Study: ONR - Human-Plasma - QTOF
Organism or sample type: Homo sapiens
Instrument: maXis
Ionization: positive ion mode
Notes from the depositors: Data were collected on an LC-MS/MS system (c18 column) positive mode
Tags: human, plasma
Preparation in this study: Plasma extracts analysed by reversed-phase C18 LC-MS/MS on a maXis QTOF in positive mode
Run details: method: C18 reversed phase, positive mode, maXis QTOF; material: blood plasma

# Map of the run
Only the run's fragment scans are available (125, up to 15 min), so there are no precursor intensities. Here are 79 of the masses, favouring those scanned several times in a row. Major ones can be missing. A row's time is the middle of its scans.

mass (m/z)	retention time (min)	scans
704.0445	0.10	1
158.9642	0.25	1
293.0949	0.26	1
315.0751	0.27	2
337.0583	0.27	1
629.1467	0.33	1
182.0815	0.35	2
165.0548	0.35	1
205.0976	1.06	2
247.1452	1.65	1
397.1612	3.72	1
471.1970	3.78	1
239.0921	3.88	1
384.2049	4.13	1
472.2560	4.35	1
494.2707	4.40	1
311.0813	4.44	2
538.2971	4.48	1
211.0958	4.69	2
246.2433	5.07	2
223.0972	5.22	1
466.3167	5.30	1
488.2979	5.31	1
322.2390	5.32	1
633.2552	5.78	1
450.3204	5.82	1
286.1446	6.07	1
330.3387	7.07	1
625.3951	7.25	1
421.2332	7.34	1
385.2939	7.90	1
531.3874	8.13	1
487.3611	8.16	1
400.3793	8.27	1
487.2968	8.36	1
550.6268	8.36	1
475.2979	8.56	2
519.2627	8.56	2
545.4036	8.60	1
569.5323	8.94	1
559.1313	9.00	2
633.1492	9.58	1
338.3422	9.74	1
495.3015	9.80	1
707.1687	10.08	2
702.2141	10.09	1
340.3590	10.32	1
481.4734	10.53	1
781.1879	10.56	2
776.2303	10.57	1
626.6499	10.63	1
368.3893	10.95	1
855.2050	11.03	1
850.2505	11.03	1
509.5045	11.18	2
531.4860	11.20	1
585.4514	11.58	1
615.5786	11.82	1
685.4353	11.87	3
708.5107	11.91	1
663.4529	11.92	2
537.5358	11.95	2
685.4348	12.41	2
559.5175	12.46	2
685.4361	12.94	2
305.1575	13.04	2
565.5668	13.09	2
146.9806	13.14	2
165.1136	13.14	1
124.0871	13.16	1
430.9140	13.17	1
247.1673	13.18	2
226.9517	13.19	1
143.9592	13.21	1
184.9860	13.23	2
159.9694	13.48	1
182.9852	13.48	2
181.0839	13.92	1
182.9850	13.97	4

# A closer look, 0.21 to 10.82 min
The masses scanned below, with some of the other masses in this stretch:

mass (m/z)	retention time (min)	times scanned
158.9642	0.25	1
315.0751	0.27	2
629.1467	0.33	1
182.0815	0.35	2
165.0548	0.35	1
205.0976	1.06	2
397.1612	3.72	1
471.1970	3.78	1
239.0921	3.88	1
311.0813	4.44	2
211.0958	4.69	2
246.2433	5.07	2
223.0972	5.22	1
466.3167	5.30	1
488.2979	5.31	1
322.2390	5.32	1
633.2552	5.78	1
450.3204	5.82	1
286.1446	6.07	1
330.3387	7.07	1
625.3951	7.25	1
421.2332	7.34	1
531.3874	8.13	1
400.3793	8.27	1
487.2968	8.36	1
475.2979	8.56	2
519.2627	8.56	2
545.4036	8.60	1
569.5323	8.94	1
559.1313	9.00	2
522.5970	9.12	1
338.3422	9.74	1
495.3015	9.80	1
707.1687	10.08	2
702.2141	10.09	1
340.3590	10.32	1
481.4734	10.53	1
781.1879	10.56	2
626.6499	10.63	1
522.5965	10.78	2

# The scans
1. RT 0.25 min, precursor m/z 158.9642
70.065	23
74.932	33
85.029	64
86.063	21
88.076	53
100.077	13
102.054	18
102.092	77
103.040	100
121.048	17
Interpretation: Unknown.

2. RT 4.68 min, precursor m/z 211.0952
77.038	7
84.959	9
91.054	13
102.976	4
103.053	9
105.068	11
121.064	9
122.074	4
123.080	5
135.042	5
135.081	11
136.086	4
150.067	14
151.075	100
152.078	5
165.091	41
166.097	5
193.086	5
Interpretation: Small ions: 135.081 C9H11O+, 91.054 C7H7+.

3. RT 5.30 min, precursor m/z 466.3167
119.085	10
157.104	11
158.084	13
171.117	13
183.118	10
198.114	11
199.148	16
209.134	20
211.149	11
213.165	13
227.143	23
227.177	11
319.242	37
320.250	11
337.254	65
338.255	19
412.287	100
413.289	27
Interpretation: [M+H]+ of C26H43NO6. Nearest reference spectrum glycocholic acid, CC(CCC(O)=NCC(=O)O)C1CCC2C3C(O)CC4CC(O)CCC4(C)C3CC(O)C12C; the fit is partial, so an isomer is as likely. Belongs to Lipids and lipid-like molecules > Steroids and steroid derivatives.
Fragment ions:
- 119.085 C9H11+
- 171.117 C13H15+
- 183.118 C14H15+
- 199.148 C15H19+
- 209.134 C16H17+
- 211.149 C16H19+
- 227.143 C16H19O+
- 319.242 C24H31+
- 320.250 C24H32+•
- 337.254 C24H33O+
- 412.287 C26H38NO3+ (3 H2O lost)

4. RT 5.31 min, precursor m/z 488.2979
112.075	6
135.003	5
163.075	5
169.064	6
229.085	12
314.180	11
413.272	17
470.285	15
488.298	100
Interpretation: Comes out with scan 3, and together they fit one molecule, C26H43NO6, as [M+H]+ there and [M+Na]+ here. The ion is then C26H43NNaO6+.

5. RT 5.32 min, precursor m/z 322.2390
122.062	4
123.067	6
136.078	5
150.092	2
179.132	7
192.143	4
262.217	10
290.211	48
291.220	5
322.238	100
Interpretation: [M+H]+ of C19H31NO3; a weak lead is methyl 12-(5-hydroxy-6-methyl-2-pyridinyl)dodecanoate, COC(=O)CCCCCCCCCCCc1ccc(O)c(C)n1 or something close to it. (p = 0.51).
Possible structures for C19H31NO3 [M+H]+ (probability):
- methyl 12-(5-hydroxy-6-methyl-2-pyridinyl)dodecanoate, COC(=O)CCCCCCCCCCCc1ccc(O)c(C)n1 0.27
- not listed 0.73
Fragment ions:
- 262.217 C17H28NO+ (C2H4O2 lost)
- 290.211 C18H28NO2+ (CH4O lost)
- 291.220 C18H29NO2+•
- 322.238 precursor

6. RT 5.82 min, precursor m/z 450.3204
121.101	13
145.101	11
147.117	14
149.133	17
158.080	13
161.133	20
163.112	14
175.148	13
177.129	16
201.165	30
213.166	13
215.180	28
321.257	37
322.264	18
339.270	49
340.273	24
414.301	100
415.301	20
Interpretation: [M+H]+ of C26H43NO5; probably Glycoursodeoxycholic acid, CC(CCC(=O)NCC(=O)O)C1CCC2C3C(O)CC4CC(O)CCC4(C)C3CCC12C or a near isomer. (p = 0.71). Likely class: Steroids and steroid derivatives. A better scan would help confirm this.
Fragment ions:
- 121.101 C9H13+
- 145.101 C11H13+
- 147.117 C11H15+
- 149.133 C11H17+
- 161.133 C12H17+
- 163.112 C11H15O+
- 175.148 C13H19+
- 215.180 C16H23+
- 339.270 C24H35O+
- 414.301 C26H40NO3+ (2 H2O lost)

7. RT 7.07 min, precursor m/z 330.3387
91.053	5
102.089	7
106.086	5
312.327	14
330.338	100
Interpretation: Ion formula C20H44NO2+; adduct and structure open. A better scan would help confirm this. (p = 0.91).
Possible structures (probability):
- N,N-dimethyl-Safingol, CCCCCCCCCCCCCCCC(O)C(CO)N(C)C as [M+H]+ 0.09
- eicosanoate, CCCCCCCCCCCCCCCCCCCC(=O)O as [M+NH4]+ 0.06
- not listed 0.85
Fragment ions:
- 106.086 C4H12NO2+
- 312.327 C20H42NO+ (H2O lost)
- 330.338 precursor

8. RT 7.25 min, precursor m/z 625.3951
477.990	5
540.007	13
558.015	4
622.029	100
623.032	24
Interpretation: Best ion formula, uncertain: C34H57O10+. The call may need more than this one scan. Much of the strong signal is not assigned to this ion.

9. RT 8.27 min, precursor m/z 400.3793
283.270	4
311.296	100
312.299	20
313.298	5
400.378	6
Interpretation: Best ion formula, uncertain: C24H50NO3+. (p = 0.86).
Possible structures for C24H50NO3 [M]+ (probability):
- 2-hydroxyethyl-dimethyl-(2-octadecanoyloxyethyl)azanium, CCCCCCCCCCCCCCCCCC(=O)OCC[N+](C)(C)CCO 0.45
- not listed 0.55
Fragment ions:
- 311.296 C20H39O2+ (C4H11NO lost)
- 400.378 precursor

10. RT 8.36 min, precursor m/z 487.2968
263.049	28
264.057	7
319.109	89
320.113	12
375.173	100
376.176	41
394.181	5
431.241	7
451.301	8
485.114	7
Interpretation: Tentatively CC(C)(C)c1cc2c(c(C(C)(C)C)c1)OP(=O)(O)Oc1c(cc(C(C)(C)C)cc1C(C)(C)C)C2 (C29H43O4P, [M+H]+). (p = 0.58). Likely class: Organic phosphoric acids and derivatives.
Possible structures for C29H43O4P [M+H]+ (probability):
- CC(C)(C)c1cc2c(c(C(C)(C)C)c1)OP(=O)(O)Oc1c(cc(C(C)(C)C)cc1C(C)(C)C)C2 0.58
- not listed 0.42
Fragment ions:
- 319.109 C17H20O4P+ (C12H24 lost)
- 375.173 C21H28O4P+ (C8H16 lost)

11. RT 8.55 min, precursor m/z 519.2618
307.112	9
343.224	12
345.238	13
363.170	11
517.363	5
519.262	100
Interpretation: Best ion formula, uncertain: C32H36N2NaO3+. This ion alone may not settle the call.

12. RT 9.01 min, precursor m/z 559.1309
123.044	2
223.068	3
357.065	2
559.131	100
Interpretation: Likely siloxane background ion. A better scan would help confirm this. (p = 0.93)

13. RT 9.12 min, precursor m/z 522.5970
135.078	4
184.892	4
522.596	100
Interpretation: Best ion formula, uncertain: C36H76N+. A better scan would help confirm this.

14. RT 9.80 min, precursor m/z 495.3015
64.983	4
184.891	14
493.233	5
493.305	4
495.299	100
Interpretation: Best ion formula, uncertain: C33H39N2O2+. A better scan would help confirm this.

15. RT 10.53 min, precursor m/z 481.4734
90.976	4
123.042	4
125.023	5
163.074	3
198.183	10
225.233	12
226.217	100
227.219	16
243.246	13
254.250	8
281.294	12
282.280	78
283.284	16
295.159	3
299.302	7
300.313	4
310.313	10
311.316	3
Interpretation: Formula candidates: C30H61N2O2+, score 0.26.

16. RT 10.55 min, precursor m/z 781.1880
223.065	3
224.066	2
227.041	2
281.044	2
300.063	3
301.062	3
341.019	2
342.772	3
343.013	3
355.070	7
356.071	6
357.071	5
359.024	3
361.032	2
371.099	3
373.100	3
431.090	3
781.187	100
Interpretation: Likely siloxane background ion. A better scan would help confirm this. (p = 0.93)

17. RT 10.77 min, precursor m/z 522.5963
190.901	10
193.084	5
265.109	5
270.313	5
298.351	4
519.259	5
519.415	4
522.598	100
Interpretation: Best ion formula, uncertain: C36H76N+. A better scan would help confirm this.

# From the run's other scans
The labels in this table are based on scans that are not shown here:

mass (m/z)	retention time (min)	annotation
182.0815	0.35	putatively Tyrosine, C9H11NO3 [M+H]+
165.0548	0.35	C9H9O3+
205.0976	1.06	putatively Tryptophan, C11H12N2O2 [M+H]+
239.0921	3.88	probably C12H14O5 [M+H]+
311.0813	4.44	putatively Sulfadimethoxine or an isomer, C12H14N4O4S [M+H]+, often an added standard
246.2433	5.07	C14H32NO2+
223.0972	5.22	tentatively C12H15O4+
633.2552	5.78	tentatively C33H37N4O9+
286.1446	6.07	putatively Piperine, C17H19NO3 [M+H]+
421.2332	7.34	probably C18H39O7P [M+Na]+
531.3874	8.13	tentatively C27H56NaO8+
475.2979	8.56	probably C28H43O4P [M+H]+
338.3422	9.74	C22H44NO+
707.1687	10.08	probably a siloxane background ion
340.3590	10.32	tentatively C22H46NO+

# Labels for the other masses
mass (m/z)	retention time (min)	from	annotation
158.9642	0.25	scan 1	no label
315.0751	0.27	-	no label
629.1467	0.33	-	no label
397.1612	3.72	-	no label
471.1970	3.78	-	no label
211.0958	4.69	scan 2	no label
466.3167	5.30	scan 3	tentatively glycocholic acid or an isomer, C26H43NO6 [M+H]+
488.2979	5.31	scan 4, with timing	probably [M+Na]+ of the molecule that gives 466.3167 (tentatively glycocholic acid or an isomer)
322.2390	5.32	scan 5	tentatively methyl 12-(5-hydroxy-6-methyl-2-pyridinyl)dodecanoate or an isomer, C19H31NO3 [M+H]+
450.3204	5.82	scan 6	likely Glycoursodeoxycholic acid or an isomer, C26H43NO5 [M+H]+
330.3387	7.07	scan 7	probably C20H44NO2+
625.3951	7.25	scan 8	tentatively C34H57O10+ (the spectrum may be mixed)
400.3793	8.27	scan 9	tentatively C24H50NO3+
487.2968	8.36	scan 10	tentatively CC(C)(C)c1cc2c(c(C(C)(C)C)c1)OP(=O)(O)Oc1c(cc(C(C)(C)C)cc1C(C)(C)C)C2, C29H43O4P [M+H]+, usually a lab contaminant
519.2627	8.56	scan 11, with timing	tentatively C32H36N2NaO3+, though it may just be [M+2Na-H]+ of the molecule that gives 475.2979 (C28H43O4P)
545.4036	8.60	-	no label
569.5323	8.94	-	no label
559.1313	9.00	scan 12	probably a siloxane background ion
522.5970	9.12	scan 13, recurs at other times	tentatively C36H76N+ (perhaps background, or a peak's tail)
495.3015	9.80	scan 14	tentatively C33H39N2O2+
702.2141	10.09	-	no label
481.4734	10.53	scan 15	no label
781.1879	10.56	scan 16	probably a siloxane background ion
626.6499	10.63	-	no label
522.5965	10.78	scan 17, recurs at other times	tentatively C36H76N+ (perhaps background, or a peak's tail)

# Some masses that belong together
- At 5.30 min, 2 masses probably come from one molecule, tentatively glycocholic acid or an isomer (C26H43NO6): 466.3167 [M+H]+ and 488.2979 [M+Na]+.